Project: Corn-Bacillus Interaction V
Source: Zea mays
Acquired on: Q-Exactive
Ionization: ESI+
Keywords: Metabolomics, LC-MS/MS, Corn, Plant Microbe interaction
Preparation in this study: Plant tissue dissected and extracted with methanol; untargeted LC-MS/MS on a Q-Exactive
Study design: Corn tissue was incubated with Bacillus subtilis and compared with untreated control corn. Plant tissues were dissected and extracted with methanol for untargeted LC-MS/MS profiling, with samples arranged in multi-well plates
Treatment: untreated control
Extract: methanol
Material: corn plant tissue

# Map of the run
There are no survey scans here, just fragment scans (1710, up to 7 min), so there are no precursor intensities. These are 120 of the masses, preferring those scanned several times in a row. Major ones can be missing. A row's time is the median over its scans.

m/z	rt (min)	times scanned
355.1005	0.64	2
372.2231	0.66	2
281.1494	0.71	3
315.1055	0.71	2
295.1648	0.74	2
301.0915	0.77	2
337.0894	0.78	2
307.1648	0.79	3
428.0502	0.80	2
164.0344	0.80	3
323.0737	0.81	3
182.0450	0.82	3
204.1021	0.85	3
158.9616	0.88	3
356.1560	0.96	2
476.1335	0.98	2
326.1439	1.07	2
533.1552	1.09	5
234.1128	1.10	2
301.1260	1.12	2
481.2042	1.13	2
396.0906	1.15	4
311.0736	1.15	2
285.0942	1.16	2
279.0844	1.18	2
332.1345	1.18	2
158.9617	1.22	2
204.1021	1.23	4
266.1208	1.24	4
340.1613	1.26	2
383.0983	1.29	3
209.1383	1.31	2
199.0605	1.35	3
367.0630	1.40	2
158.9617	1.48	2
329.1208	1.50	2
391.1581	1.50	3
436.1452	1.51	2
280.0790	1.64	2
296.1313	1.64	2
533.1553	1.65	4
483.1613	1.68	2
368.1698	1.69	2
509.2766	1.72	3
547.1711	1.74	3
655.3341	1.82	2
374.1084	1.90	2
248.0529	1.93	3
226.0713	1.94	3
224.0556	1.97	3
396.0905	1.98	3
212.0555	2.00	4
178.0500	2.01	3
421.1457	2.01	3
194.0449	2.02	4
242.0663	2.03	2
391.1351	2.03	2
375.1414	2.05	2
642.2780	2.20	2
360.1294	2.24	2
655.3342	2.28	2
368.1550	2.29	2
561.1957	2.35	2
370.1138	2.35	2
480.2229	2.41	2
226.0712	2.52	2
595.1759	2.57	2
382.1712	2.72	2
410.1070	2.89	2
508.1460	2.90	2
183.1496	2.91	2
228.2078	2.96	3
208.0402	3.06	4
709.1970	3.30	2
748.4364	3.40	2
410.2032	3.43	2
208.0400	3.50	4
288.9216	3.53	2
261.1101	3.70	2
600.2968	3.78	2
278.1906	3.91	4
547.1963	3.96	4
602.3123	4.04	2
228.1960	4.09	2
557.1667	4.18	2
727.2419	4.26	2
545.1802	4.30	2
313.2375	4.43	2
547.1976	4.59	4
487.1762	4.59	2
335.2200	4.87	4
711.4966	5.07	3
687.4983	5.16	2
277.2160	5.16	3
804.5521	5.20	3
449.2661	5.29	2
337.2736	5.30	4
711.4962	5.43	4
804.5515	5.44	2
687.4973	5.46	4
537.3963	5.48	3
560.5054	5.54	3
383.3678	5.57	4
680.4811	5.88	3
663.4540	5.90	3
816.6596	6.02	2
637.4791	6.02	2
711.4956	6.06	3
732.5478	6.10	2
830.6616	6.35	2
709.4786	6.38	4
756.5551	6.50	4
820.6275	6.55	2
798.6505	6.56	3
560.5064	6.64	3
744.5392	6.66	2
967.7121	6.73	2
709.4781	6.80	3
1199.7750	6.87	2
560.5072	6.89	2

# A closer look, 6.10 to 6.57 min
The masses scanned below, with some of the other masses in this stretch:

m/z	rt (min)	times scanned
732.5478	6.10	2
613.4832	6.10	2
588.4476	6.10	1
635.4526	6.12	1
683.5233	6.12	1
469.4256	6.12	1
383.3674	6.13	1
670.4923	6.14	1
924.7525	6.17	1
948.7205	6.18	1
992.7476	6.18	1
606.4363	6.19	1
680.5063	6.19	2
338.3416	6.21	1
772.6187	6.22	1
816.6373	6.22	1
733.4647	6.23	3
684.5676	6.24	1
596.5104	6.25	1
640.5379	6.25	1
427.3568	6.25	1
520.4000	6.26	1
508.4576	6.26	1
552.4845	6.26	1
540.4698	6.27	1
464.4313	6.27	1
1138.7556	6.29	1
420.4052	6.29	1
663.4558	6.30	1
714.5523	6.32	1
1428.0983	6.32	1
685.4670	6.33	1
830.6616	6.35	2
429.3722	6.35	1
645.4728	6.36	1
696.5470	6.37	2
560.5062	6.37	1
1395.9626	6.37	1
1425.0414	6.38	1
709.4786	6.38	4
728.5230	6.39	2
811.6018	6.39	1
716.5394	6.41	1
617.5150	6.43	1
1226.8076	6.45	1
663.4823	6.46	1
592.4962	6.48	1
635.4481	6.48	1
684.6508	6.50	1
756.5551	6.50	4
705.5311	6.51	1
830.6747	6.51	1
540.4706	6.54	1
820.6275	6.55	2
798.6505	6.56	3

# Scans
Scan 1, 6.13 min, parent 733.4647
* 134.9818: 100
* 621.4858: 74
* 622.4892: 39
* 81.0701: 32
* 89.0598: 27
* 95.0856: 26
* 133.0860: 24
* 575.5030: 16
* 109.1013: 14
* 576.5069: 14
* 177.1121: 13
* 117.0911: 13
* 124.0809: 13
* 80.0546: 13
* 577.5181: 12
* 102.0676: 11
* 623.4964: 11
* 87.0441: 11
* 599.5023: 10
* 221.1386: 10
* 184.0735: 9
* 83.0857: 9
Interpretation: Low-mass fragments fit 133.0860 C6H13O3+, 117.0911 C6H13O2+, 109.1013 C8H13+, 95.0856 C7H11+, 89.0598 C4H9O2+, 87.0441 C4H7O2+, 83.0857 C6H11+, 81.0701 C6H9+. Commonly read as 133.0860 (polyethylene glycol unit), 89.0598 (polyethylene glycol unit), though other structures fit. No confident formula. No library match.

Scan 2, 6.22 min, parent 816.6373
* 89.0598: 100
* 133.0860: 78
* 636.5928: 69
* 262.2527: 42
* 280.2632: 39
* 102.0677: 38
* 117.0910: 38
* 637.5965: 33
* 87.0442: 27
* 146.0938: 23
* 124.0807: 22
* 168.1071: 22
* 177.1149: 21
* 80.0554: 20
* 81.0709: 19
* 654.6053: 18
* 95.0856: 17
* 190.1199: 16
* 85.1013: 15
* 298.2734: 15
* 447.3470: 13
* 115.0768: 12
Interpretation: Best ion formula, uncertain: C42H90NO13+. Likely class: Organooxygen compounds. This scan alone may not settle the call.
Peaks: 81.0709 C6H9+; 85.1013 C6H13+; 87.0442 C4H7O2+; 89.0598 C4H9O2+; 95.0856 C7H11+; 117.0910 C6H13O2+; 133.0860 C6H13O3+; 177.1149 C11H15NO+•; 262.2527 C18H32N+; 280.2632 C18H34NO+; 298.2734 C18H36NO2+; 447.3470 C28H47O4+; 636.5928 C40H78NO4+; 654.6053 C40H80NO5+

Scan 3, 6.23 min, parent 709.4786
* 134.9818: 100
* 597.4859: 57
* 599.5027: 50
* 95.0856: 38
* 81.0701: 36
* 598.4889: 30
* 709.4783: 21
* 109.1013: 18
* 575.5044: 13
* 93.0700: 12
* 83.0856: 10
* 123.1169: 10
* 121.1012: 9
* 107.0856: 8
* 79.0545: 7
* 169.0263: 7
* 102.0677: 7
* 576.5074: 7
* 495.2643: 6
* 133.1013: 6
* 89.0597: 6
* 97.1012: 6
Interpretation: Likely formula C38H71O8P ([M+Na]+, ion C38H71NaO8P+).
Peaks: 79.0545 C6H7+; 81.0701 C6H9+; 83.0856 C6H11+; 93.0700 C7H9+; 95.0856 C7H11+; 97.1012 C7H13+; 107.0856 C8H11+; 109.1013 C8H13+; 121.1012 C9H13+; 123.1169 C9H15+; 133.1013 C10H13+; 134.9818 CH5NaO4P+; 575.5044 C37H67O4+ loss of CH4NaO4P; 599.5027 C37H68NaO4+ loss of CH3O4P; 709.4783 precursor

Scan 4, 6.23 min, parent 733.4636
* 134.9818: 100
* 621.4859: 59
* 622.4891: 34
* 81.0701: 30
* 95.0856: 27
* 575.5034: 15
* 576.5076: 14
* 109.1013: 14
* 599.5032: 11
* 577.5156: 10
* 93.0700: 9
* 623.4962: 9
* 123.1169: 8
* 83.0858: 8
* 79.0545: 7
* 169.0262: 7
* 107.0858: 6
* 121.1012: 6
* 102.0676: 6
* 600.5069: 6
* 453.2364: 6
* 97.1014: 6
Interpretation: Low-mass fragments fit 123.1169 C9H15+, 121.1012 C9H13+, 109.1013 C8H13+, 107.0858 C8H11+, 97.1014 C7H13+, 95.0856 C7H11+, 93.0700 C7H9+, 83.0858 C6H11+, 81.0701 C6H9+, 79.0545 C6H7+. No confident formula. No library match.

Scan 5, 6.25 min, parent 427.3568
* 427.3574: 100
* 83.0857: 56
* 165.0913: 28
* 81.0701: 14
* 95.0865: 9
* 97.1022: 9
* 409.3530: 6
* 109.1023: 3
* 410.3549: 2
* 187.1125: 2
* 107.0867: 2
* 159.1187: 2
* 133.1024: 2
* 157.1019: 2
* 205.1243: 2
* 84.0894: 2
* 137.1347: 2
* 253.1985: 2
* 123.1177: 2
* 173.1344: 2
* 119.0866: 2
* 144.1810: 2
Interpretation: Likely formula C29H46O2 ([M+H]+, ion C29H47O2+). Likely class: Steroids and steroid derivatives. This scan alone may not settle the call.
Chance of each structure for C29H46O2 [M+H]+: Stigmast-4-ene-3,6-dione, CCC(CCC(C)C1CCC2C3CC(=O)C4=CC(=O)CCC4(C)C3CCC12C)C(C)C, p=35%; CCC(CCC(C)C1CCC2(C)C1CCC1C2CC(=O)C2=CC(=O)CCC21C)C(C)C, p=5%; Stigmast-5-ene-3,7-dione, CCC(CCC(C)C1CCC2C3C(=O)C=C4CC(=O)CCC4(C)C3CCC12C)C(C)C, p=3%; none of these, p=57%
Peaks: 81.0701 C6H9+; 83.0857 C6H11+; 95.0865 C7H11+; 97.1022 C7H13+; 165.0913 C10H13O2+; 187.1125 C13H15O+; 427.3574 precursor

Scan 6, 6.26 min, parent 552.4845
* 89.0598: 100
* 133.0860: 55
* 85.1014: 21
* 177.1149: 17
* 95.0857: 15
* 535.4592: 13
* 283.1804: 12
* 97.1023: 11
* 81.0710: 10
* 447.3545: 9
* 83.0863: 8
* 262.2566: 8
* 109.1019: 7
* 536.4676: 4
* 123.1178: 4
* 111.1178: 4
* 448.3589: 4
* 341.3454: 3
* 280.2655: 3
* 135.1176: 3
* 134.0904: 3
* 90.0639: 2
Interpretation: Tentatively CCCCCCCCCCCCCCCCCCOCCOCCOCCOCCOCCOCCO or a related isomer (C30H62O7, [M+NH4]+). Likely class: Organooxygen compounds.
Peaks: 83.0863 C6H11+; 85.1014 C6H13+; 95.0857 C7H11+; 109.1019 C8H13+; 535.4592 C30H63O7+ loss of NH3

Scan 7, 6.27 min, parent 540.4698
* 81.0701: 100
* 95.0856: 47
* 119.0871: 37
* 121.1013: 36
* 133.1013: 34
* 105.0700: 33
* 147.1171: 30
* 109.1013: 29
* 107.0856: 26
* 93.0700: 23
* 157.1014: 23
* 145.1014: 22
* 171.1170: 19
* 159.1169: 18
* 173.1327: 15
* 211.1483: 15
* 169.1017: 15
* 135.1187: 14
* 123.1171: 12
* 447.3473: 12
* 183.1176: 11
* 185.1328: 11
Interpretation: Low-mass fragments fit 173.1327 C13H17+, 171.1170 C13H15+, 169.1017 C13H13+, 159.1169 C12H15+, 157.1014 C12H13+, 147.1171 C11H15+, 145.1014 C11H13+, 133.1013 C10H13+, 123.1171 C9H15+, 121.1013 C9H13+, 109.1013 C8H13+, 107.0856 C8H11+, 105.0700 C8H9+, 95.0856 C7H11+, 93.0700 C7H9+, 81.0701 C6H9+. No confident formula. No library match.

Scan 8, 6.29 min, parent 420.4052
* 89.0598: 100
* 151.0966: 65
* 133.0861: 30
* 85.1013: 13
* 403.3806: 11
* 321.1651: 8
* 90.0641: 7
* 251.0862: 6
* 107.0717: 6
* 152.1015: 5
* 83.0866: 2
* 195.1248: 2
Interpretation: Tentatively 2-[2-(2-octadecoxyethoxy)ethoxy]ethanol, CCCCCCCCCCCCCCCCCCOCCOCCOCCO or a related isomer (C24H50O4, [M+NH4]+). Likely class: Organooxygen compounds.
Peaks: 85.1013 C6H13+; 151.0966 C6H15O4+

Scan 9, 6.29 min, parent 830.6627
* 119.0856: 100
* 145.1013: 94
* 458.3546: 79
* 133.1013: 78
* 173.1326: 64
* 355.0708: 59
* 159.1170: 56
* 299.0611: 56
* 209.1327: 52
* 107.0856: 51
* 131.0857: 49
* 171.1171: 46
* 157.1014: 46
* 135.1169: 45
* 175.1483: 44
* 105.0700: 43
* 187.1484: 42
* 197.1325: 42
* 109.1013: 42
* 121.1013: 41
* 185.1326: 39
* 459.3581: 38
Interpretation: Low-mass fragments fit 173.1326 C13H17+, 171.1171 C13H15+, 159.1170 C12H15+, 157.1014 C12H13+, 145.1013 C11H13+, 135.1169 C10H15+, 133.1013 C10H13+, 131.0857 C10H11+, 121.1013 C9H13+, 119.0856 C9H11+, 109.1013 C8H13+, 107.0856 C8H11+, 105.0700 C8H9+. No confident formula. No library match.

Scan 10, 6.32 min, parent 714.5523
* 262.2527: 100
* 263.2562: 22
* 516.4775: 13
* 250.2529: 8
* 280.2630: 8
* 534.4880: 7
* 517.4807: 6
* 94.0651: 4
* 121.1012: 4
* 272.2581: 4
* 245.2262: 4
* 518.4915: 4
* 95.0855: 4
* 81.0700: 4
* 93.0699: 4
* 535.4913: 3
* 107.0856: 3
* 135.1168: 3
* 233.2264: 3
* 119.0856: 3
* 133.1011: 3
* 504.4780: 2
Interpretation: A weak lead: HexCer 34:2;O3, C40H75NO9, [M+H]+.
Peaks: 94.0651 C6H8N+; 121.1012 C9H13+; 250.2529 C17H32N+; 262.2527 C18H32N+; 280.2630 C18H34NO+; 516.4775 C34H62NO2+ loss of C6H14O7; 534.4880 C34H64NO3+ loss of C6H12O6

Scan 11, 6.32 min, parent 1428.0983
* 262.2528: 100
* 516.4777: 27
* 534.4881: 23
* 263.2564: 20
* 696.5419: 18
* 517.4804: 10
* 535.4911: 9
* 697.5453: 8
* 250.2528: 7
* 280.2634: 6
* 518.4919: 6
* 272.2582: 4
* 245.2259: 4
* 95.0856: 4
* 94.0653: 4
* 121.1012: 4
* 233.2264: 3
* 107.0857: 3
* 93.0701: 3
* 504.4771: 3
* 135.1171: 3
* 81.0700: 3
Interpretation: Appears at about the same time as scan 10, and together they fit one molecule, C40H75NO9, as [M+H]+ there and [2M+H]+ here. A weak lead: HexCer 34:2;O3, C40H75NO9, [2M+H]+. This ion alone may not settle the call.
Peaks: 250.2528 C17H32N+; 262.2528 C18H32N+; 272.2582 C16H34NO2+; 280.2634 C18H34NO+; 516.4777 C34H62NO2+; 518.4919 C34H64NO2+

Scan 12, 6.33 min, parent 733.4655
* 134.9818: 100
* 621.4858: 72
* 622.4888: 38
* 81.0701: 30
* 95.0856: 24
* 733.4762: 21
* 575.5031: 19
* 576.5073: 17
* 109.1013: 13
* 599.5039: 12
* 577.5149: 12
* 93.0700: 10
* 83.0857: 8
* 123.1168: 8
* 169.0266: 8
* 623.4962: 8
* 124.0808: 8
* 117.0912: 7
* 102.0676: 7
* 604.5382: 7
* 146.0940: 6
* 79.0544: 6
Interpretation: Low-mass fragments fit 123.1168 C9H15+, 117.0912 C6H13O2+, 109.1013 C8H13+, 95.0856 C7H11+, 93.0700 C7H9+, 83.0857 C6H11+, 81.0701 C6H9+, 79.0544 C6H7+. No confident formula. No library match.

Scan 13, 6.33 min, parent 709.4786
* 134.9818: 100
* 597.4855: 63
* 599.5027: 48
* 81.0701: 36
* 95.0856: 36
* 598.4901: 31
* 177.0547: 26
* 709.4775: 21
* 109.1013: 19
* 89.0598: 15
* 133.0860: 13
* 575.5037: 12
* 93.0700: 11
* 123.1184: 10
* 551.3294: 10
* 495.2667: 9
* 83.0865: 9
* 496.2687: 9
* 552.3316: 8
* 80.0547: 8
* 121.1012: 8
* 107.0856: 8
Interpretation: Likely formula C38H71O8P ([M+Na]+, ion C38H71NaO8P+).
Chance of each structure for C38H71O8P [M+Na]+: CCCCCC=CCC=CCCCCCCCC(=O)OC(COC(=O)CCCCCCCCCCCCCCC)COP(=O)(O)OC, p=21%; CCCC=CCC=CCCCCCCCC(=O)OC(COC(=O)CCCCCCCCCCCCCCCCC)COP(=O)(O)OC, p=4%; CCCCCC=CCC=CCCCCCCCCCC(=O)OC(COC(=O)CCCCCCCCCCCCC)COP(=O)(O)OC, p=3%; CCCCCCC=CCC=CCCCCCCCC(=O)OC(COC(=O)CCCCCCCCCCCCCC)COP(=O)(O)OC, p=3%; none of these, p=69%
Peaks: 81.0701 C6H9+; 83.0865 C6H11+; 93.0700 C7H9+; 95.0856 C7H11+; 107.0856 C8H11+; 109.1013 C8H13+; 121.1012 C9H13+; 134.9818 CH5NaO4P+; 177.0547 C10H9O3+; 599.5027 C37H68NaO4+ loss of CH3O4P; 709.4775 precursor

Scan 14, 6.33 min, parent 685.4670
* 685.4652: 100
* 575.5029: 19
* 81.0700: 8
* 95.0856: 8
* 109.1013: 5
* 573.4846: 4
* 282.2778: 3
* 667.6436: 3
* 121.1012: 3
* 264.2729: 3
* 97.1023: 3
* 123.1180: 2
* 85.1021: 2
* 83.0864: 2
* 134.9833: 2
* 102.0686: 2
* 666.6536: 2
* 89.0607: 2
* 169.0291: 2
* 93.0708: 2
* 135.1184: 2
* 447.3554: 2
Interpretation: Best ion formula, uncertain: C41H65O8+. This ion alone may not settle the call.

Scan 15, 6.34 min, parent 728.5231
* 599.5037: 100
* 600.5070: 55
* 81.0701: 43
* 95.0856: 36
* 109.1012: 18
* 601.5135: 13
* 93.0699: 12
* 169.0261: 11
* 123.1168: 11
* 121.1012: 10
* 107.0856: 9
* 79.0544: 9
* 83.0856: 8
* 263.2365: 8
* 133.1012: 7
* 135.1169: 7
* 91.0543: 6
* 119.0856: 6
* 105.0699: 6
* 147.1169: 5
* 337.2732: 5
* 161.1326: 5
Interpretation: Likely CCCCCC=CCC=CCCCCCCCC(=O)OCC(COP(=O)(O)OC)OC(=O)CCCCCCCC=CCC=CCCCCC or a close isomer (C40H71O8P, [M+NH4]+).
Peaks: 79.0544 C6H7+; 81.0701 C6H9+; 83.0856 C6H11+; 91.0543 C7H7+; 93.0699 C7H9+; 95.0856 C7H11+; 105.0699 C8H9+; 107.0856 C8H11+; 109.1012 C8H13+; 119.0856 C9H11+; 121.1012 C9H13+; 123.1168 C9H15+; 133.1012 C10H13+; 135.1169 C10H15+; 147.1169 C11H15+; 161.1326 C12H17+; 169.0261 C4H10O5P+; 263.2365 C18H31O+; 337.2732 C21H37O3+; 599.5037 C39H67O4+

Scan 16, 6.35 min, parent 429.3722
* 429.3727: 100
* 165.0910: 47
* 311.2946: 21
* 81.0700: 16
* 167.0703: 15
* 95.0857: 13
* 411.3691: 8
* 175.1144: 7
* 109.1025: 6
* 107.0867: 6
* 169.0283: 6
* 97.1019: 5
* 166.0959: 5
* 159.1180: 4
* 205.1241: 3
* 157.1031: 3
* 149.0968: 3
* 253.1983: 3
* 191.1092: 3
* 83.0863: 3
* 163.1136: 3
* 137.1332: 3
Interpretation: Best ion formula, uncertain: C29H49O2+.
Peaks: 81.0700 C6H9+; 83.0863 C6H11+; 95.0857 C7H11+; 97.1019 C7H13+; 137.1332 C10H17+; 149.0968 C10H13O+; 165.0910 C10H13O2+; 311.2946 C20H39O2+ loss of C9H10; 429.3727 precursor

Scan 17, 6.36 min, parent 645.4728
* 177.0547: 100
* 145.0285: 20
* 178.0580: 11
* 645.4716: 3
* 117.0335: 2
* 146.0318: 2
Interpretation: Best ion formula, uncertain: C39H65O7+.
Peaks: 145.0285 C9H5O2+; 177.0547 C10H9O3+; 645.4716 precursor

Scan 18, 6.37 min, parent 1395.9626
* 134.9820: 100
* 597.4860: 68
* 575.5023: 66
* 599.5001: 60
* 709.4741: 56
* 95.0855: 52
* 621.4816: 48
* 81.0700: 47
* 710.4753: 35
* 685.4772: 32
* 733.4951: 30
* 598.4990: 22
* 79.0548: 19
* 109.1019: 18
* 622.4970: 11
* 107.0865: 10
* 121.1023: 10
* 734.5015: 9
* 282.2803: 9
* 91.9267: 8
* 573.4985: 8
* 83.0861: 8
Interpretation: Comes out with scan 3, and the two masses fit one molecule, C38H71O8P, as [M+Na]+ there and [2M+Na]+ here. So this ion is probably C76H142NaO16P2+.

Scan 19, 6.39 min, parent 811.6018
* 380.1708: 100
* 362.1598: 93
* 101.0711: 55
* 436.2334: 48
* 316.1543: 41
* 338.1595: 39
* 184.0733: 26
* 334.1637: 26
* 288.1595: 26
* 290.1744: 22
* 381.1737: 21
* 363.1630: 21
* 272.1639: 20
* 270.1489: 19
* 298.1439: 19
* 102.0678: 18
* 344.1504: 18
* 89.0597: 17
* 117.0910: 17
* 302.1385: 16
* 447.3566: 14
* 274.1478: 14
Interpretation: Low-mass fragments fit 101.0711 C4H9N2O+, 89.0597 C4H9O2+. Commonly read as 89.0597 (polyethylene glycol unit), though other structures fit. No confident formula. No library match.

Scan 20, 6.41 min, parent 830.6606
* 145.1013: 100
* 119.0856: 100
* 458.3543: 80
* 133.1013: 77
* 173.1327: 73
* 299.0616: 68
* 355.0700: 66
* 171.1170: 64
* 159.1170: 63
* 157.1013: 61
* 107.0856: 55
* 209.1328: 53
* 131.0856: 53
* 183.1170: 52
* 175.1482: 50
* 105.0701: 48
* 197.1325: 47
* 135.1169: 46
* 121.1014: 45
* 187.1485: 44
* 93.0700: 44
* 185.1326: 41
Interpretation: Low-mass fragments fit 173.1327 C13H17+, 171.1170 C13H15+, 159.1170 C12H15+, 157.1013 C12H13+, 145.1013 C11H13+, 135.1169 C10H15+, 133.1013 C10H13+, 131.0856 C10H11+, 121.1014 C9H13+, 119.0856 C9H11+, 107.0856 C8H11+, 105.0701 C8H9+, 93.0700 C7H9+. No confident formula. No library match.

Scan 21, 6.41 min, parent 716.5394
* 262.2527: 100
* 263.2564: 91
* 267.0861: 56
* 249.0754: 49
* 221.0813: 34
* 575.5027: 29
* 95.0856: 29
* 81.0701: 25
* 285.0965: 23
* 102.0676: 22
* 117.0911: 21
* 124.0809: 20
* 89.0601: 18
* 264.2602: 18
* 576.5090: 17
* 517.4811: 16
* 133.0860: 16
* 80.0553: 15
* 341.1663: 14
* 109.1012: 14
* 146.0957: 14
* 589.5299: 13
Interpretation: Low-mass fragments fit 133.0860 C6H13O3+, 117.0911 C6H13O2+, 109.1012 C8H13+, 95.0856 C7H11+, 89.0601 C4H9O2+, 81.0701 C6H9+. Commonly read as 133.0860 (polyethylene glycol unit), 89.0601 (polyethylene glycol unit), though other structures fit. No confident formula. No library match.

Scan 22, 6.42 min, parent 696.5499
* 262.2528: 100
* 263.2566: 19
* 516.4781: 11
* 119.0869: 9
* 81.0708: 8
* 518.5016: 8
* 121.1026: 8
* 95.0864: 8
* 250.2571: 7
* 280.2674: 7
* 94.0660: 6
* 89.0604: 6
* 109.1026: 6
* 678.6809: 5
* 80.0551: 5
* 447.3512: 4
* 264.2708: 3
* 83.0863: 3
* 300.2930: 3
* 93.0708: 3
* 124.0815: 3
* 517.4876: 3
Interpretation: Low-mass fragments fit 94.0660 C6H8N+, 89.0604 C4H9O2+. No confident formula. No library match.

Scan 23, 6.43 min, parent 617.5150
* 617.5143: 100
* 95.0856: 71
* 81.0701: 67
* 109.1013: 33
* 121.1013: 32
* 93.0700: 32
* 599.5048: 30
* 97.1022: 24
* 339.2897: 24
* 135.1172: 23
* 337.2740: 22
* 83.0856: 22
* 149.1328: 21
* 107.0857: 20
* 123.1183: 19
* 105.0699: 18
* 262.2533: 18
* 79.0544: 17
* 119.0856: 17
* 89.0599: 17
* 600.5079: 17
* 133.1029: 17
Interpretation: Best ion formula, uncertain: C39H69O5+.
Peaks: 79.0544 C6H7+; 81.0701 C6H9+; 83.0856 C6H11+; 93.0700 C7H9+; 95.0856 C7H11+; 97.1022 C7H13+; 105.0699 C8H9+; 107.0857 C8H11+; 109.1013 C8H13+; 119.0856 C9H11+; 121.1013 C9H13+; 135.1172 C10H15+; 149.1328 C11H17+; 337.2740 C21H37O3+; 339.2897 C21H39O3+; 599.5048 C39H67O4+ loss of H2O; 617.5143 precursor

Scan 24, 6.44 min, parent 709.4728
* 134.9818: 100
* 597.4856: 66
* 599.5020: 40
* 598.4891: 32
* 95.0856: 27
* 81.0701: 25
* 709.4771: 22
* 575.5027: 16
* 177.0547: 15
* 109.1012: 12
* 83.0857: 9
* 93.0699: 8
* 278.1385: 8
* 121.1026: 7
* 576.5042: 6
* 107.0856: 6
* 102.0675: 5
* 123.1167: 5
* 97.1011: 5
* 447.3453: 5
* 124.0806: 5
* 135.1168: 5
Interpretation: Low-mass fragments fit 123.1167 C9H15+, 109.1012 C8H13+, 107.0856 C8H11+, 97.1011 C7H13+, 95.0856 C7H11+, 93.0699 C7H9+, 83.0857 C6H11+, 81.0701 C6H9+. No confident formula. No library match.

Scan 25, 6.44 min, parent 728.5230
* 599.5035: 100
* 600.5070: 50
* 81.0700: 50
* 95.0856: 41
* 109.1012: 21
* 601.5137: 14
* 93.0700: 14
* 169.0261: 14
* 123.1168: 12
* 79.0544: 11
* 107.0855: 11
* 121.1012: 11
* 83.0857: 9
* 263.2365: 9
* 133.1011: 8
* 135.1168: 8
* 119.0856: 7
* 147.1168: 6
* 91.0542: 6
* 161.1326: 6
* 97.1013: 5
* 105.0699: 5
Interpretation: Likely CCCCCC=CCC=CCCCCCCCC(=O)OCC(COP(=O)(O)OC)OC(=O)CCCCCCCC=CCC=CCCCCC or a close isomer (C40H71O8P, [M+NH4]+).
Peaks: 79.0544 C6H7+; 81.0700 C6H9+; 83.0857 C6H11+; 91.0542 C7H7+; 93.0700 C7H9+; 95.0856 C7H11+; 97.1013 C7H13+; 105.0699 C8H9+; 107.0855 C8H11+; 109.1012 C8H13+; 119.0856 C9H11+; 121.1012 C9H13+; 123.1168 C9H15+; 133.1011 C10H13+; 135.1168 C10H15+; 147.1168 C11H15+; 161.1326 C12H17+; 169.0261 C4H10O5P+; 263.2365 C18H31O+; 599.5035 C39H67O4+

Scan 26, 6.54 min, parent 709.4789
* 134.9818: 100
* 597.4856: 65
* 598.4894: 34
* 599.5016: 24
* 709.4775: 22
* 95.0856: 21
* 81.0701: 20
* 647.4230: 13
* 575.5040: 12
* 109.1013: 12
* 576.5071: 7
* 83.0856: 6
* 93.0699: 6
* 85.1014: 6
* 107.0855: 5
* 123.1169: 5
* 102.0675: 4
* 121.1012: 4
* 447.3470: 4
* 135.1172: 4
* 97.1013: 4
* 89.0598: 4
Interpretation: Likely formula C38H71O8P ([M+Na]+, ion C38H71NaO8P+). Likely class: Glycerophospholipids.
Chance of each structure for C38H71O8P [M+Na]+: CCCCCC=CCC=CCCCCCCCC(=O)OC(COC(=O)CCCCCCCCCCCCCCC)COP(=O)(O)OC, p=21%; CCCC=CCC=CCCCCCCCC(=O)OC(COC(=O)CCCCCCCCCCCCCCCCC)COP(=O)(O)OC, p=4%; CCCCCC=CCC=CCCCCCCCCCC(=O)OC(COC(=O)CCCCCCCCCCCCC)COP(=O)(O)OC, p=3%; CCCCCCC=CCC=CCCCCCCCC(=O)OC(COC(=O)CCCCCCCCCCCCCC)COP(=O)(O)OC, p=3%; none of these, p=69%
Peaks: 81.0701 C6H9+; 83.0856 C6H11+; 85.1014 C6H13+; 93.0699 C7H9+; 95.0856 C7H11+; 107.0855 C8H11+; 109.1013 C8H13+; 121.1012 C9H13+; 123.1169 C9H15+; 134.9818 CH5NaO4P+; 135.1172 C10H15+; 599.5016 C37H68NaO4+ loss of CH3O4P; 709.4775 precursor

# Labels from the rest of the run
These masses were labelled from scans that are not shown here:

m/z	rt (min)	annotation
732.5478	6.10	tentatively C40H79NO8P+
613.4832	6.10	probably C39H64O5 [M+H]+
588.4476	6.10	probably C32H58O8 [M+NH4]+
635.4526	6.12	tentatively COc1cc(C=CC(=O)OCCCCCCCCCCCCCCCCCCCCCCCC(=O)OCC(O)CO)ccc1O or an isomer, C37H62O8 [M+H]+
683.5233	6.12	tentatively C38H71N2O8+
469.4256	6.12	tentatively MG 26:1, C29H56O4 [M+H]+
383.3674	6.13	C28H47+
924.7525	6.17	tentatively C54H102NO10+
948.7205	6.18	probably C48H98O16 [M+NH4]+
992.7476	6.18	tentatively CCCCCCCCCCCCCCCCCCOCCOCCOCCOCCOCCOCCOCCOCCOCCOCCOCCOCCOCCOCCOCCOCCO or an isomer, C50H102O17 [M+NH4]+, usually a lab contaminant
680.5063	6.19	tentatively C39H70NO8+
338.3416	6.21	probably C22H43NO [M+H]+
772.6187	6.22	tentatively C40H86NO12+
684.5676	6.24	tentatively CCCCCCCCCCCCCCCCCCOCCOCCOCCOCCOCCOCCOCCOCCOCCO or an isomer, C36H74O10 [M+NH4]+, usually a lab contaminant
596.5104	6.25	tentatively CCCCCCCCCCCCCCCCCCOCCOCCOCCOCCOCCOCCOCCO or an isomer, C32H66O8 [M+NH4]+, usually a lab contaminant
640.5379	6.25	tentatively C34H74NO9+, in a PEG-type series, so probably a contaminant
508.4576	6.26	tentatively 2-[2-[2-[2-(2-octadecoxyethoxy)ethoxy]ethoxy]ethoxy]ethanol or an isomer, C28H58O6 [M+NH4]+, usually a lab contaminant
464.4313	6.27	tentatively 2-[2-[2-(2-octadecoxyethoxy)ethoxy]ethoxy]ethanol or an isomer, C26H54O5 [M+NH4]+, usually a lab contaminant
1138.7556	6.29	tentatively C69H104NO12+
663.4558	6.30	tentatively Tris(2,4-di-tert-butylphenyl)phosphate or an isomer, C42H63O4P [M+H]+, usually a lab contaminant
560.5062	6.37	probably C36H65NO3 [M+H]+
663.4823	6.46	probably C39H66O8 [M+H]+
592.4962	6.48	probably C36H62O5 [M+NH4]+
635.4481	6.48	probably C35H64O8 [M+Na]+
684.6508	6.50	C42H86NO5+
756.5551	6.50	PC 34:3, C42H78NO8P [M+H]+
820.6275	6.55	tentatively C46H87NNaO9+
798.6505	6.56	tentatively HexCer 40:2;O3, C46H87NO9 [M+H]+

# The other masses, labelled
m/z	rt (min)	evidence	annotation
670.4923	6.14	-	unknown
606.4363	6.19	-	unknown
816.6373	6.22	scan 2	tentatively C42H90NO13+
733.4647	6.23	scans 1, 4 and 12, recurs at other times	unknown (perhaps background, or a peak's tail)
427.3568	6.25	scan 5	probably C29H46O2 [M+H]+
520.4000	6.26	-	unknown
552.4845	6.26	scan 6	tentatively CCCCCCCCCCCCCCCCCCOCCOCCOCCOCCOCCOCCO or an isomer, C30H62O7 [M+NH4]+, usually a lab contaminant
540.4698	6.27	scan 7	unknown
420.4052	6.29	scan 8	tentatively 2-[2-(2-octadecoxyethoxy)ethoxy]ethanol or an isomer, C24H50O4 [M+NH4]+, usually a lab contaminant
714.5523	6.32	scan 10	tentatively HexCer 34:2;O3, C40H75NO9 [M+H]+
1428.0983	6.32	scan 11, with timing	probably [2M+H]+ of the molecule that gives 714.5523 (tentatively HexCer 34:2;O3)
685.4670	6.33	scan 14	tentatively C41H65O8+
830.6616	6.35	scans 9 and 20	unknown
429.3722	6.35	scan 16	tentatively C29H49O2+
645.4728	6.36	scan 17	tentatively C39H65O7+
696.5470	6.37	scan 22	unknown
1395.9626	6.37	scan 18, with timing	probably [2M+Na]+ of the molecule that gives 709.4786 (C38H71O8P)
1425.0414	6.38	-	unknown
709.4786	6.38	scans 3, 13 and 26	probably C38H71O8P [M+Na]+
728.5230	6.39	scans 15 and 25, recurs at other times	likely CCCCCC=CCC=CCCCCCCCC(=O)OCC(COP(=O)(O)OC)OC(=O)CCCCCCCC=CCC=CCCCCC or an isomer, C40H71O8P [M+NH4]+ (perhaps background, or a peak's tail)
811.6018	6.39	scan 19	unknown
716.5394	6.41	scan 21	unknown
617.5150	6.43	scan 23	tentatively C39H69O5+
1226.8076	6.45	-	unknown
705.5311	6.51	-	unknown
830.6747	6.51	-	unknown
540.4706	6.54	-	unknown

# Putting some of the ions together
- At 6.32 min, 2 masses probably come from one molecule, tentatively HexCer 34:2;O3 (C40H75NO9): 714.5523 [M+H]+ and 1428.0983 [2M+H]+.
- At 6.38 min, 2 masses probably come from one molecule, C38H71O8P: 709.4786 [M+Na]+ and 1395.9626 [2M+Na]+.